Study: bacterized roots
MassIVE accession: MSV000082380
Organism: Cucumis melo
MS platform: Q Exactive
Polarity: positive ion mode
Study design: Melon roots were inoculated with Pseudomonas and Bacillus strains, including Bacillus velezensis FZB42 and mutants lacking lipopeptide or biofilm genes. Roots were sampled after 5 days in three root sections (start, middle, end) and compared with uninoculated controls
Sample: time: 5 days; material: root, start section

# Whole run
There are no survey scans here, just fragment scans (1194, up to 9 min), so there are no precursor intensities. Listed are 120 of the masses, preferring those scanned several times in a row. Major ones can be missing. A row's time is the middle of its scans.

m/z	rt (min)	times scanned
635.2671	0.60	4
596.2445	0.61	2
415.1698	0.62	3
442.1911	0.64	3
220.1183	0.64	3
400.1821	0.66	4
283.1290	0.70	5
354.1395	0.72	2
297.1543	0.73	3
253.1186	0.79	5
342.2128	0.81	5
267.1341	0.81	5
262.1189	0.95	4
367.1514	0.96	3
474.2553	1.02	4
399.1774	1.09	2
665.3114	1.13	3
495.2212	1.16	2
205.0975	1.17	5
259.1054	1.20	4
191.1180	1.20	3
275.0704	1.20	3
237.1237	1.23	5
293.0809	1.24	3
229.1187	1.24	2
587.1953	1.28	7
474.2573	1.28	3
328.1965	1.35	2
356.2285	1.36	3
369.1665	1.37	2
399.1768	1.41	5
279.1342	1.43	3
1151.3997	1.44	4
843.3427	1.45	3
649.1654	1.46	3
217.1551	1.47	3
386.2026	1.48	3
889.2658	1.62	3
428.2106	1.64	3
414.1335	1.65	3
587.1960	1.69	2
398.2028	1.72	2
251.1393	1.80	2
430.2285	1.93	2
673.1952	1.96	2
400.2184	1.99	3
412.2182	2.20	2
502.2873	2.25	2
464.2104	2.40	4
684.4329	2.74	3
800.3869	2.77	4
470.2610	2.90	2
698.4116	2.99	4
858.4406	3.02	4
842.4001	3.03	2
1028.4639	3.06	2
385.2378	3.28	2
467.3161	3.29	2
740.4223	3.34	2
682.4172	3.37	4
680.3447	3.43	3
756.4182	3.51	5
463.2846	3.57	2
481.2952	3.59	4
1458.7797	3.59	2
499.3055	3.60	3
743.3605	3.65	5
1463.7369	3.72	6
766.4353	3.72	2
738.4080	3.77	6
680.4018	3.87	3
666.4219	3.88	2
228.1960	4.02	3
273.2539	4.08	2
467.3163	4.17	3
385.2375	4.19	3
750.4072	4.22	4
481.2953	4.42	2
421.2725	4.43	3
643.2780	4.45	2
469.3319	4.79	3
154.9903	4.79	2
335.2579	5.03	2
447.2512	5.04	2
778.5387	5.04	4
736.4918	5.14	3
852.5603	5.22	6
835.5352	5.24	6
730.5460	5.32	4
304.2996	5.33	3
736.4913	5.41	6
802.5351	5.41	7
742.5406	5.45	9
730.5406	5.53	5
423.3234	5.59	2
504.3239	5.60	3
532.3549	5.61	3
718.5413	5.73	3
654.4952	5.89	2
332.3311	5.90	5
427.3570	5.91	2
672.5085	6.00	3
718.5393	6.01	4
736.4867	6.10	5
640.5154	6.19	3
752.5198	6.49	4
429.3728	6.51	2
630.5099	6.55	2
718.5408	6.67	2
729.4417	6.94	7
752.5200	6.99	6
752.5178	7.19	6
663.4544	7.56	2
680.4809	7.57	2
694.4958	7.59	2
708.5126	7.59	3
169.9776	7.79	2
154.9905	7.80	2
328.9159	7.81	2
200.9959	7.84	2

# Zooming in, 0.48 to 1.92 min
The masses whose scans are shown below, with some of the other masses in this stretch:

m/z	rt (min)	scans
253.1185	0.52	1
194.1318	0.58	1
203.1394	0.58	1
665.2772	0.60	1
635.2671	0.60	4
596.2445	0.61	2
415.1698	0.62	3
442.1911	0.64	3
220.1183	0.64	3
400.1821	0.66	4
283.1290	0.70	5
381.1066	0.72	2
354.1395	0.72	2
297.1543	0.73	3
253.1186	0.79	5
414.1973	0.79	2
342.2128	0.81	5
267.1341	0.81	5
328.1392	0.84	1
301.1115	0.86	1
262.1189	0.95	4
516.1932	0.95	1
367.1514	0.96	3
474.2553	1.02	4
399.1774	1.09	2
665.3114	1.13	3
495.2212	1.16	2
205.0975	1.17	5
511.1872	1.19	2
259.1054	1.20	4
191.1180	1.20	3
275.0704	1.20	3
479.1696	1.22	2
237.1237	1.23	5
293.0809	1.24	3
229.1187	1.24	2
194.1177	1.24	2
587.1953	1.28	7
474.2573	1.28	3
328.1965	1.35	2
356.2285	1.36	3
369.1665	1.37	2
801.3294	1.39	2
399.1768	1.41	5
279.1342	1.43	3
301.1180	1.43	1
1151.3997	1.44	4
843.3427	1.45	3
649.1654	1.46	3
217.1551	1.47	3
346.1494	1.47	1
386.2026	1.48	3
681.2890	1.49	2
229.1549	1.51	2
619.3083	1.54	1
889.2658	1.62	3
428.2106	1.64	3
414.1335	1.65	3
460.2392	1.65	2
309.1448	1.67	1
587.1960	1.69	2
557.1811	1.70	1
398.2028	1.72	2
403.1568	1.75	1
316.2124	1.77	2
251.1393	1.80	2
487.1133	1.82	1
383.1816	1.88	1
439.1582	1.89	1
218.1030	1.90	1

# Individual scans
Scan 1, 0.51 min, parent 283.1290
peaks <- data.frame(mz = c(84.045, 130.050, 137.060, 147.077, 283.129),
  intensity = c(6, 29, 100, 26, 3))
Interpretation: Likely formula C13H18N2O5 ([M+H]+, ion C13H19N2O5+).
Peak formulas, by exact mass: 283.129 = C13H19N2O5+ precursor; 147.077 = C5H11N2O3+; 137.060 = C8H9O2+; 130.050 = C5H8NO3+; 84.045 = C4H6NO+
Chance of each structure for C13H18N2O5 [M+H]+: COc1cc(CNC(CCC(N)=O)C(=O)O)ccc1O: 13%; COc1cc(CNC(=O)CCC(N)C(=O)O)ccc1O (in silico): 6%; not listed: 81%

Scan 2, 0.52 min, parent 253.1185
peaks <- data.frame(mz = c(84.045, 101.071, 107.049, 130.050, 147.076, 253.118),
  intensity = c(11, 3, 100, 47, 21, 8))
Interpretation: Ion formula C12H17N2O4+; adduct and structure open.
Peak formulas, by exact mass: 253.118 = C12H17N2O4+ precursor; 147.076 = C5H11N2O3+; 130.050 = C5H8NO3+; 107.049 = C7H7O+; 84.045 = C4H6NO+

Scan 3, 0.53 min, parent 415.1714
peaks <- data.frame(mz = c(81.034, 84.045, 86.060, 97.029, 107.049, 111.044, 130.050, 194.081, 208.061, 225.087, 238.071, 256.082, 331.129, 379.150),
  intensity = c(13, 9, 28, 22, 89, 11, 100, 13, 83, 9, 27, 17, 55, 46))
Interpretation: Likely formula C18H26N2O9 ([M+H]+, ion C18H27N2O9+).
Peak formulas, by exact mass: 379.150 = C18H23N2O7+ loss of 2 H2O; 331.129 = C17H19N2O5+; 256.082 = C11H14NO6+; 238.071 = C11H12NO5+; 225.087 = C10H13N2O4+; 208.061 = C10H10NO4+; 194.081 = C10H12NO3+; 130.050 = C5H8NO3+; 111.044 = C6H7O2+; 107.049 = C7H7O+; 97.029 = C5H5O2+; 86.060 = C4H8NO+; 84.045 = C4H6NO+; 81.034 = C5H5O+

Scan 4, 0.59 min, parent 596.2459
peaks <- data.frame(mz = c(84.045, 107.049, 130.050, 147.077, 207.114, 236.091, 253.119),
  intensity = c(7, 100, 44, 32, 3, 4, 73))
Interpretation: By mass alone: 147.077 C5H11N2O3+, 130.050 C5H8NO3+, 107.049 C7H7O+, 84.045 C4H6NO+. Tentative formulas, best first: C27H38N3O12+ 0.29. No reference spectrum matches.

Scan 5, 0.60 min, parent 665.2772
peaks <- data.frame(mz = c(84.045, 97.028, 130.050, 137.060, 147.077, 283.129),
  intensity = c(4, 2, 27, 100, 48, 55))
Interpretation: By mass alone: 147.077 C5H11N2O3+, 130.050 C5H8NO3+. No confident formula. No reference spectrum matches.

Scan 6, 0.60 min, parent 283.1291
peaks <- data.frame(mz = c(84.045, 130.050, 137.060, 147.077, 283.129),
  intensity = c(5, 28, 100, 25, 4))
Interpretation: Ion formula C13H19N2O5+; adduct and structure open. Likely class: Carboxylic acids and derivatives.
Peak formulas, by exact mass: 283.129 = C13H19N2O5+ precursor; 147.077 = C5H11N2O3+; 137.060 = C8H9O2+; 130.050 = C5H8NO3+; 84.045 = C4H6NO+

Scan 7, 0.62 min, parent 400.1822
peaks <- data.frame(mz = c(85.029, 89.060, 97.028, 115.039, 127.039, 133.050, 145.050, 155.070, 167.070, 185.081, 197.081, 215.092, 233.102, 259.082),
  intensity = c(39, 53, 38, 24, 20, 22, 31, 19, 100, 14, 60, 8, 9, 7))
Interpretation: Likely formula C15H26O11 ([M+NH4]+, ion C15H30NO11+).
Peak formulas, by exact mass: 233.102 = C10H17O6+; 215.092 = C10H15O5+; 197.081 = C10H13O4+; 185.081 = C9H13O4+; 167.070 = C9H11O3+; 155.070 = C8H11O3+; 145.050 = C6H9O4+; 133.050 = C5H9O4+; 127.039 = C6H7O3+; 115.039 = C5H7O3+; 97.028 = C5H5O2+; 89.060 = C4H9O2+; 85.029 = C4H5O2+

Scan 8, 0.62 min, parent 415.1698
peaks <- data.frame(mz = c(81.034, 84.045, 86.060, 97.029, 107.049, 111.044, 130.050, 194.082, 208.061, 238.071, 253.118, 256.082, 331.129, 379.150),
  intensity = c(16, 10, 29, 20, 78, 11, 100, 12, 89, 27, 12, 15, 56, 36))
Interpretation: Likely formula C18H26N2O9 ([M+H]+, ion C18H27N2O9+).
Peak formulas, by exact mass: 379.150 = C18H23N2O7+ loss of 2 H2O; 331.129 = C17H19N2O5+; 256.082 = C11H14NO6+; 253.118 = C12H17N2O4+; 238.071 = C11H12NO5+; 208.061 = C10H10NO4+; 194.082 = C10H12NO3+; 130.050 = C5H8NO3+; 111.044 = C6H7O2+; 107.049 = C7H7O+; 97.029 = C5H5O2+; 86.060 = C4H8NO+; 84.045 = C4H6NO+; 81.034 = C5H5O+

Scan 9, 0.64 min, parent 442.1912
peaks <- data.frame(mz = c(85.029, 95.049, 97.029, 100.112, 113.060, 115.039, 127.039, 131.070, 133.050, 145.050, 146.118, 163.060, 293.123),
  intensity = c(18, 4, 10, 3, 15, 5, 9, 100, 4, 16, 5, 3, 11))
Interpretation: Likely formula C17H28O12 ([M+NH4]+, ion C17H32NO12+).
Peak formulas, by exact mass: 293.123 = C12H21O8+; 145.050 = C6H9O4+; 131.070 = C6H11O3+; 127.039 = C6H7O3+; 115.039 = C5H7O3+; 113.060 = C6H9O2+; 97.029 = C5H5O2+; 85.029 = C4H5O2+

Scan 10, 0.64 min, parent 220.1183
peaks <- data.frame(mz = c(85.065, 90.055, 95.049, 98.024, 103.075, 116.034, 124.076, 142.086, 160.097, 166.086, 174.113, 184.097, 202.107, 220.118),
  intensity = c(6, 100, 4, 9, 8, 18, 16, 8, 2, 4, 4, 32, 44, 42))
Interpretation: [M+H]+ of pantothenic acid (C9H17NO5); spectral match. CC(C)(CO)C(O)C(=O)NCCC(=O)O.
Peak formulas, by exact mass: 220.118 = C9H18NO5+ precursor; 202.107 = C9H16NO4+ loss of H2O; 184.097 = C9H14NO3+ loss of 2 H2O; 174.113 = C8H16NO3+ loss of CH2O2; 166.086 = C9H12NO2+ loss of 3 H2O; 160.097 = C7H14NO3+ (*CNC(=O)C(O)C(C)(C)CO); 142.086 = C7H12NO2+ loss of C2H6O3; 124.076 = C7H10NO+; 116.034 = C4H6NO3+ (*C(=O)NCCC(=O)O); 103.075 = C5H11O2+ (*C(O)C(C)(C)CO); 98.024 = C4H4NO2+; 95.049 = C6H7O+; 90.055 = C3H8NO2+; 85.065 = C5H9O+

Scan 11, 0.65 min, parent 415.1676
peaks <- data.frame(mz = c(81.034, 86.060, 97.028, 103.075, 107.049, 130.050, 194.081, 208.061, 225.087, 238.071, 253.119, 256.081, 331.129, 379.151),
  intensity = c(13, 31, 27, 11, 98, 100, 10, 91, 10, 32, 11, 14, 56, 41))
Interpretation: By mass alone: 130.050 C5H8NO3+, 107.049 C7H7O+, 103.075 C5H11O2+, 97.028 C5H5O2+, 86.060 C4H8NO+, 81.034 C5H5O+. No confident formula. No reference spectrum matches.

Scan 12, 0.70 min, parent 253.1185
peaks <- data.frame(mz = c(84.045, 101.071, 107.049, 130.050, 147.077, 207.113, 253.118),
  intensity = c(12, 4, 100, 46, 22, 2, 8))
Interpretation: Likely formula C12H16N2O4 ([M+H]+, ion C12H17N2O4+).
Peak formulas, by exact mass: 253.118 = C12H17N2O4+ precursor; 147.077 = C5H11N2O3+; 130.050 = C5H8NO3+; 107.049 = C7H7O+; 84.045 = C4H6NO+
Chance of each structure for C12H16N2O4 [M+H]+: NC(CCC(=O)NCc1ccc(O)cc1)C(=O)O: 42%; NC(CCC(=O)NCc1ccccc1O)C(=O)O: 7%; not listed: 51%

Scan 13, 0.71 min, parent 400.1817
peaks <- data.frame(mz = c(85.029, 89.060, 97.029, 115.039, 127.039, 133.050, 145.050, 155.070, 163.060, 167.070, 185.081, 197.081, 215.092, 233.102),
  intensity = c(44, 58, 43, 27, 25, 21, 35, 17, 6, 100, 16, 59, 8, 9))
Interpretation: Likely formula C15H26O11 ([M+NH4]+, ion C15H30NO11+).
Peak formulas, by exact mass: 233.102 = C10H17O6+; 215.092 = C10H15O5+; 197.081 = C10H13O4+; 185.081 = C9H13O4+; 167.070 = C9H11O3+; 163.060 = C6H11O5+; 155.070 = C8H11O3+; 145.050 = C6H9O4+; 133.050 = C5H9O4+; 127.039 = C6H7O3+; 115.039 = C5H7O3+; 97.029 = C5H5O2+; 89.060 = C4H9O2+; 85.029 = C4H5O2+

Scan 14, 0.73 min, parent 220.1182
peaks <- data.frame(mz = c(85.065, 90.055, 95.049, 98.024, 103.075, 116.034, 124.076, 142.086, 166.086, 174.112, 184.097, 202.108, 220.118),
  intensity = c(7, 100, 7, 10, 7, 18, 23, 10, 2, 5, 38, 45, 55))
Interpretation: [M+H]+ of pantothenic acid (C9H17NO5); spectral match. CC(C)(CO)C(O)C(=O)NCCC(=O)O.
Peak formulas, by exact mass: 220.118 = C9H18NO5+ precursor; 202.108 = C9H16NO4+ loss of H2O; 184.097 = C9H14NO3+ loss of 2 H2O; 174.112 = C8H16NO3+ loss of CH2O2; 166.086 = C9H12NO2+ loss of 3 H2O; 142.086 = C7H12NO2+ loss of C2H6O3; 124.076 = C7H10NO+; 116.034 = C4H6NO3+ (*C(=O)NCCC(=O)O); 103.075 = C5H11O2+ (*C(O)C(C)(C)CO); 98.024 = C4H4NO2+; 95.049 = C6H7O+; 90.055 = C3H8NO2+; 85.065 = C5H9O+

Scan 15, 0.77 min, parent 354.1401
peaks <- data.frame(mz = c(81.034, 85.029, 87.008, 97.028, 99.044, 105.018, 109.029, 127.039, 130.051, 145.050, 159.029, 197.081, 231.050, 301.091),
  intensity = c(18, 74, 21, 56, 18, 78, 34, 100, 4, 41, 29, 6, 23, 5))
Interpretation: Likely formula C13H20O10 ([M+NH4]+, ion C13H24NO10+).
Peak formulas, by exact mass: 301.091 = C13H17O8+ loss of 2 H2O + NH3; 197.081 = C10H13O4+; 159.029 = C6H7O5+; 145.050 = C6H9O4+; 127.039 = C6H7O3+; 109.029 = C6H5O2+; 105.018 = C3H5O4+; 99.044 = C5H7O2+; 97.028 = C5H5O2+; 87.008 = C3H3O3+; 85.029 = C4H5O2+; 81.034 = C5H5O+

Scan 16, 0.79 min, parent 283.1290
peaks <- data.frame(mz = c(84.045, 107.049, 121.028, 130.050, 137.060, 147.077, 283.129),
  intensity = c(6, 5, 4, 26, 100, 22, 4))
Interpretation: Likely formula C13H18N2O5 ([M+H]+, ion C13H19N2O5+).
Peak formulas, by exact mass: 283.129 = C13H19N2O5+ precursor; 147.077 = C5H11N2O3+; 137.060 = C8H9O2+; 130.050 = C5H8NO3+; 121.028 = C7H5O2+; 107.049 = C7H7O+; 84.045 = C4H6NO+
Chance of each structure for C13H18N2O5 [M+H]+: COc1cc(CNC(CCC(N)=O)C(=O)O)ccc1O: 13%; COc1cc(CNC(=O)CCC(N)C(=O)O)ccc1O (in silico): 6%; not listed: 81%

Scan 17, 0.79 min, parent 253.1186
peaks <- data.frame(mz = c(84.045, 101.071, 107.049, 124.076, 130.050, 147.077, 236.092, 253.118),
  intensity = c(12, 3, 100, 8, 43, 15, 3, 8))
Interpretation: Likely formula C12H16N2O4 ([M+H]+, ion C12H17N2O4+). Likely class: Carboxylic acids and derivatives.
Peak formulas, by exact mass: 253.118 = C12H17N2O4+ precursor; 147.077 = C5H11N2O3+; 130.050 = C5H8NO3+; 124.076 = C7H10NO+; 107.049 = C7H7O+; 84.045 = C4H6NO+
Chance of each structure for C12H16N2O4 [M+H]+: NC(CCC(=O)NCc1ccc(O)cc1)C(=O)O: 42%; NC(CCC(=O)NCc1ccccc1O)C(=O)O: 7%; not listed: 51%

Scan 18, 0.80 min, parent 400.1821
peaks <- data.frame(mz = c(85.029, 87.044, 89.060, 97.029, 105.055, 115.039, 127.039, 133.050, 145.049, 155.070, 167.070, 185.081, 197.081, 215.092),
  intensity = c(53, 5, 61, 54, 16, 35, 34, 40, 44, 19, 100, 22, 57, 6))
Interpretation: Likely formula C15H26O11 ([M+NH4]+, ion C15H30NO11+).
Peak formulas, by exact mass: 215.092 = C10H15O5+; 197.081 = C10H13O4+; 185.081 = C9H13O4+; 167.070 = C9H11O3+; 155.070 = C8H11O3+; 145.049 = C6H9O4+; 133.050 = C5H9O4+; 127.039 = C6H7O3+; 115.039 = C5H7O3+; 105.055 = C4H9O3+; 97.029 = C5H5O2+; 89.060 = C4H9O2+; 87.044 = C4H7O2+; 85.029 = C4H5O2+

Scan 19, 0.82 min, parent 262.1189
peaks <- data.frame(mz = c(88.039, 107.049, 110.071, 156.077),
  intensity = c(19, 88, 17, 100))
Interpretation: Likely formula C13H15N3O3 ([M+H]+, ion C13H16N3O3+).
Peak formulas, by exact mass: 156.077 = C6H10N3O2+; 110.071 = C5H8N3+; 107.049 = C7H7O+; 88.039 = C3H6NO2+

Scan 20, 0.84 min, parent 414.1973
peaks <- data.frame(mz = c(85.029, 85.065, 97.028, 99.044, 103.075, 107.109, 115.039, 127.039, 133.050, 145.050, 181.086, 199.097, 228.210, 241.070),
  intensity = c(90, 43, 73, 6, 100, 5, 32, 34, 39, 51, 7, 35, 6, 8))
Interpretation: Likely formula C16H28O11 ([M+NH4]+, ion C16H32NO11+).
Peak formulas, by exact mass: 199.097 = C10H15O4+; 181.086 = C10H13O3+; 145.050 = C6H9O4+; 133.050 = C5H9O4+; 127.039 = C6H7O3+; 115.039 = C5H7O3+; 103.075 = C5H11O2+; 99.044 = C5H7O2+; 97.028 = C5H5O2+; 85.065 = C5H9O+; 85.029 = C4H5O2+
Chance of each structure for C16H28O11 [M+NH4]+: CC(=O)CC(C)OC1OC(COC2OCC(O)C(O)C2O)C(O)C(O)C1O (in silico): 13%; CCC(C)C(=O)OC1OC(COC2OCC(O)C(O)C2O)C(O)C(O)C1O: 5%; not listed: 82%

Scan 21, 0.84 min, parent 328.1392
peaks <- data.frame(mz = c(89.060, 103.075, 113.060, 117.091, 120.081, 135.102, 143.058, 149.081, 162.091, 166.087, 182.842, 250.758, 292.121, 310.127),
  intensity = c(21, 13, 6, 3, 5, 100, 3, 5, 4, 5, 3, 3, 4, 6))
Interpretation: Ion formula C15H22NO7+; adduct and structure open.
Peak formulas, by exact mass: 166.087 = C9H12NO2+; 149.081 = C6H13O4+; 135.102 = C6H15O3+; 120.081 = C8H10N+; 113.060 = C6H9O2+; 103.075 = C5H11O2+; 89.060 = C4H9O2+

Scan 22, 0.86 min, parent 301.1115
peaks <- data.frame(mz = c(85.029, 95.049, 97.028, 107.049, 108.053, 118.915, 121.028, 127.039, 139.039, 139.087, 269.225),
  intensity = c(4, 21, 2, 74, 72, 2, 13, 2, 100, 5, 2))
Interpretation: By mass alone: 139.039 C7H7O3+, 107.049 C7H7O+, 95.049 C6H7O+. No confident formula. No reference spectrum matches.

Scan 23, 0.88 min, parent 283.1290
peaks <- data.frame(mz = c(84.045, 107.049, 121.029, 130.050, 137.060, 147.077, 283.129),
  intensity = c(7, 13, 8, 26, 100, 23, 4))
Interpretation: Likely formula C13H18N2O5 ([M+H]+, ion C13H19N2O5+).
Peak formulas, by exact mass: 283.129 = C13H19N2O5+ precursor; 147.077 = C5H11N2O3+; 137.060 = C8H9O2+; 130.050 = C5H8NO3+; 121.029 = C7H5O2+; 107.049 = C7H7O+; 84.045 = C4H6NO+
Chance of each structure for C13H18N2O5 [M+H]+: COc1cc(CNC(CCC(N)=O)C(=O)O)ccc1O: 13%; COc1cc(CNC(=O)CCC(N)C(=O)O)ccc1O (in silico): 6%; not listed: 81%

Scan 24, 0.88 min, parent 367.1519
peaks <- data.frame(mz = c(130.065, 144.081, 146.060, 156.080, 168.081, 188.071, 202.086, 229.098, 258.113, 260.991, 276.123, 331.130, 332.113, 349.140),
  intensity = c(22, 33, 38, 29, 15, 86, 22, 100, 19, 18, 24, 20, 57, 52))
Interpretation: Tentative: 1-beta-D-Glucopyranosyl-L-tryptophan (C17H22N2O7, [M+H]+), c1cccc2c(CC(N)C(=O)O)cn(C3OC(CO)C(O)C(O)C3O)c12, or a close isomer.
Peak formulas, by exact mass: 332.113 = C17H18NO6+ loss of H2O + NH3; 276.123 = C15H18NO4+ loss of C2H5NO3; 258.113 = C15H16NO3+; 229.098 = C13H13N2O2+; 202.086 = C12H12NO2+; 188.071 = C11H10NO2+; 168.081 = C12H10N+; 156.080 = C11H10N+; 146.060 = C9H8NO+; 144.081 = C10H10N+; 130.065 = C9H8N+

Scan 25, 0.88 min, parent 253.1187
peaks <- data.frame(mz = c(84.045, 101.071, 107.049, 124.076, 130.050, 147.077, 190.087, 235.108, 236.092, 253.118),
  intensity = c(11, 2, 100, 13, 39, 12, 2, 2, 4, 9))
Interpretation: Likely formula C12H16N2O4 ([M+H]+, ion C12H17N2O4+). Likely class: Carboxylic acids and derivatives.
Peak formulas, by exact mass: 253.118 = C12H17N2O4+ precursor; 147.077 = C5H11N2O3+; 130.050 = C5H8NO3+; 124.076 = C7H10NO+; 107.049 = C7H7O+; 84.045 = C4H6NO+
Chance of each structure for C12H16N2O4 [M+H]+: NC(CCC(=O)NCc1ccc(O)cc1)C(=O)O: 42%; NC(CCC(=O)NCc1ccccc1O)C(=O)O: 7%; not listed: 51%

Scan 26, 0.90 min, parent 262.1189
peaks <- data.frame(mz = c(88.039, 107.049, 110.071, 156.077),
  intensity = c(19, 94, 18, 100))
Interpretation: Likely formula C13H15N3O3 ([M+H]+, ion C13H16N3O3+).
Peak formulas, by exact mass: 156.077 = C6H10N3O2+; 110.071 = C5H8N3+; 107.049 = C7H7O+; 88.039 = C3H6NO2+

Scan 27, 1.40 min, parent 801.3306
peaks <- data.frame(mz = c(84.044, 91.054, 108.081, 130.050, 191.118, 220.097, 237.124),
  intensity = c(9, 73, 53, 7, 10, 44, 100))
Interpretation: By mass alone: 130.050 C5H8NO3+, 108.081 C7H10N+, 91.054 C7H7+, 84.044 C4H6NO+. Commonly read as 91.054 (benzyl or tropylium), though other structures fit. No confident formula. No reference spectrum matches.

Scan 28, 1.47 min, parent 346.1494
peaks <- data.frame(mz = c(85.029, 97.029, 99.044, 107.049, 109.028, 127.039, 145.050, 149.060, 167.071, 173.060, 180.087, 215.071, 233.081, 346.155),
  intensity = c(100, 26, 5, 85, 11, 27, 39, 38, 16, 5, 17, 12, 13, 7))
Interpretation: Tentatively O=C(O)CCc1ccc(OC2OC(CO)C(O)C(O)C2O)cc1 or a related isomer (C15H20O8, [M+NH4]+).
Peak formulas, by exact mass: 233.081 = C13H13O4+; 215.071 = C13H11O3+; 180.087 = C6H14NO5+; 173.060 = C11H9O2+; 167.071 = C9H11O3+; 149.060 = C9H9O2+; 145.050 = C6H9O4+; 127.039 = C6H7O3+; 109.028 = C6H5O2+; 107.049 = C7H7O+; 99.044 = C5H7O2+; 97.029 = C5H5O2+; 85.029 = C4H5O2+

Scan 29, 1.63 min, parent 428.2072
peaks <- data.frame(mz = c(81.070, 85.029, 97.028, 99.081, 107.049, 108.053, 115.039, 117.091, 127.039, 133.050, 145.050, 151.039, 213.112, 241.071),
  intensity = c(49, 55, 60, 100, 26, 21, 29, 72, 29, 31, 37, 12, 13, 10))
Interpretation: Tentative formulas, best first: C24H30NO6+ 0.75. If C24H30NO6+: assigned product ions: 241.071 C11H13O6+, 213.112 C11H17O4+, 151.039 C8H7O3+, 145.050 C6H9O4+, 133.050 C5H9O4+, 127.039 C6H7O3+, 117.091 C6H13O2+, 115.039 C5H7O3+, 107.049 C7H7O+, 99.081 C6H11O+, 97.028 C5H5O2+, 85.029 C4H5O2+, 81.070 C6H9+. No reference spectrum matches.

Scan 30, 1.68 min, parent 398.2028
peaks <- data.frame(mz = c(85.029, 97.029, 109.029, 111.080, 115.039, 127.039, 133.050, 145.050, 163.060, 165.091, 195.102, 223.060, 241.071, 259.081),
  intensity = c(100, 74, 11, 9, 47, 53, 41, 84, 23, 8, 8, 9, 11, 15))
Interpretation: Tentatively C=C(C)CCOC1OC(COC2OCC(O)C(O)C2O)C(O)C(O)C1O or a related isomer (C16H28O10, [M+NH4]+).
Peak formulas, by exact mass: 195.102 = C11H15O3+; 165.091 = C10H13O2+; 163.060 = C6H11O5+; 145.050 = C6H9O4+; 133.050 = C5H9O4+; 127.039 = C6H7O3+; 115.039 = C5H7O3+; 111.080 = C7H11O+; 109.029 = C6H5O2+; 97.029 = C5H5O2+; 85.029 = C4H5O2+
Chance of each structure for C16H28O10 [M+NH4]+: C=C(C)CCOC1OC(COC2OCC(O)C(O)C2O)C(O)C(O)C1O: 8%; C=C(C)CCOC1OC(COC2OC(CO)C(O)C2O)C(O)C(O)C1O: 5%; CCC=CCOC1OC(COC2OCC(O)C(O)C2O)C(O)C(O)C1O: 5%; not listed: 82%

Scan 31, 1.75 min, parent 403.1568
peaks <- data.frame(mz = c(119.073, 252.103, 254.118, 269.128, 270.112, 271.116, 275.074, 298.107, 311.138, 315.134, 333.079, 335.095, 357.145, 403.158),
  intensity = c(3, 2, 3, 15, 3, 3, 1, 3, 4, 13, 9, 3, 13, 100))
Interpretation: Elutes with scan 30, and together they fit one molecule, C16H28O10, as [M+NH4]+ there and [M+Na]+ here. The ion is then C16H28NaO10+.

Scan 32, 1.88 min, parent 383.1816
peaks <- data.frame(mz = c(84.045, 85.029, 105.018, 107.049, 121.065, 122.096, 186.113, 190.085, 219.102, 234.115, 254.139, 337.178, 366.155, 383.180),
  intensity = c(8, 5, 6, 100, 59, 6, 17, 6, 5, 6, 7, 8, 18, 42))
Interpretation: Likely formula C18H26N2O7 ([M+H]+, ion C18H27N2O7+). A better scan would help confirm this.
Peak formulas, by exact mass: 383.180 = C18H27N2O7+ precursor; 366.155 = C18H24NO7+ loss of NH3; 254.139 = C13H20NO4+; 219.102 = C13H15O3+; 186.113 = C9H16NO3+; 122.096 = C8H12N+; 121.065 = C8H9O+; 107.049 = C7H7O+; 105.018 = C3H5O4+; 85.029 = C4H5O2+; 84.045 = C4H6NO+

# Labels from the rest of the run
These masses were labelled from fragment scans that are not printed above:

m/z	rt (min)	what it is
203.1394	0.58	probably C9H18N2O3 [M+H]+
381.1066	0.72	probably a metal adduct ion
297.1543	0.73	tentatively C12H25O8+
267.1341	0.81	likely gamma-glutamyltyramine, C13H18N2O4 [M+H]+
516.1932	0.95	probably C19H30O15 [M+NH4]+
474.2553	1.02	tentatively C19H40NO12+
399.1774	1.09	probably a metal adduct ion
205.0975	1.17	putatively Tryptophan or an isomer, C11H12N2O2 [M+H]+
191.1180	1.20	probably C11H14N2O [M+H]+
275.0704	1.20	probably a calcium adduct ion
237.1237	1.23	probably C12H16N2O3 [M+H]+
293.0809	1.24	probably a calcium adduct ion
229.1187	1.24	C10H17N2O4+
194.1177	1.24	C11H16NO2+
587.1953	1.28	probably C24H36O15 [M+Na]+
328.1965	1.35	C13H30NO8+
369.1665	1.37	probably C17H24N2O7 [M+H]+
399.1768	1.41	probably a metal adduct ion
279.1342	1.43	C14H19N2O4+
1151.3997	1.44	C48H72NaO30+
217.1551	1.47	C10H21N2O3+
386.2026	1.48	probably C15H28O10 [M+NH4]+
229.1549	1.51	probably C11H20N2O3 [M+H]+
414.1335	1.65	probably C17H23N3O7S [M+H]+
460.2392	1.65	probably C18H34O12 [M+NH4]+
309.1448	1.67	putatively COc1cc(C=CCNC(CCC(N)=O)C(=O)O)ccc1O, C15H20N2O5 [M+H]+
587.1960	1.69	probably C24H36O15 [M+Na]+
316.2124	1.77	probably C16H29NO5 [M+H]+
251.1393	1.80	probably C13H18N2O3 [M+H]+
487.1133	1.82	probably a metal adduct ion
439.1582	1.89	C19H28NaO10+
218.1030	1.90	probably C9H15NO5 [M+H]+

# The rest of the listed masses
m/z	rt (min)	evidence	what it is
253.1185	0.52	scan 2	C12H17N2O4+
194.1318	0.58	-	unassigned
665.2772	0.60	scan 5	unassigned
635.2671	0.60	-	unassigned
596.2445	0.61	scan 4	unassigned
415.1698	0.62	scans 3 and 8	probably C18H26N2O9 [M+H]+
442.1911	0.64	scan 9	probably C17H28O12 [M+NH4]+
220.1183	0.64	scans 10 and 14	putatively pantothenic acid, C9H17NO5 [M+H]+
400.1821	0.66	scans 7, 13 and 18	probably C15H26O11 [M+NH4]+
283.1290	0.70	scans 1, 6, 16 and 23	probably C13H18N2O5 [M+H]+
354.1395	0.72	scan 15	probably C13H20O10 [M+NH4]+
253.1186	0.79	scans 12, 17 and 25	probably C12H16N2O4 [M+H]+
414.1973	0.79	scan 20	probably C16H28O11 [M+NH4]+
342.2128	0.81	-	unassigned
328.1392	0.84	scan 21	C15H22NO7+
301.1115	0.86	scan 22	unassigned
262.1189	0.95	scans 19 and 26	probably C13H15N3O3 [M+H]+
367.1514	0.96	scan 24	tentatively 1-beta-D-Glucopyranosyl-L-tryptophan or an isomer, C17H22N2O7 [M+H]+
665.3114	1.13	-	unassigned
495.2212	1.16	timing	probably [2M+Na]+ of the molecule that gives 237.1237 (C12H16N2O3)
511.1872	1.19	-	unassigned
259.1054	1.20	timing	probably [M+Na]+ of the molecule that gives 237.1237 (C12H16N2O3)
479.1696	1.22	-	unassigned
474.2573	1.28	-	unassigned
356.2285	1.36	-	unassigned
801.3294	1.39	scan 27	unassigned
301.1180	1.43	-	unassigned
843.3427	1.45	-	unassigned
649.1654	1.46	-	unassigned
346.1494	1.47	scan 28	tentatively O=C(O)CCc1ccc(OC2OC(CO)C(O)C(O)C2O)cc1 or an isomer, C15H20O8 [M+NH4]+
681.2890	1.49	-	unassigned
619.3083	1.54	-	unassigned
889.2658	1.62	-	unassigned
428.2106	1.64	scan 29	unassigned
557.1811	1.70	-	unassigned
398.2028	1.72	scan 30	tentatively C=C(C)CCOC1OC(COC2OCC(O)C(O)C2O)C(O)C(O)C1O or an isomer, C16H28O10 [M+NH4]+
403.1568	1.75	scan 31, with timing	probably [M+Na]+ of the molecule that gives 398.2028 (tentatively C=C(C)CCOC1OC(COC2OCC(O)C(O)C2O)C(O)C(O)C1O or an isomer)
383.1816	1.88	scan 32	probably C18H26N2O7 [M+H]+

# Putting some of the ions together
- At 1.23 min, 3 masses probably come from one molecule, C12H16N2O3: 237.1237 [M+H]+, 259.1054 [M+Na]+ and 495.2212 [2M+Na]+.
- At 1.72 min, 2 masses probably come from one molecule, tentatively C=C(C)CCOC1OC(COC2OCC(O)C(O)C2O)C(O)C(O)C1O or an isomer (C16H28O10): 398.2028 [M+NH4]+ and 403.1568 [M+Na]+.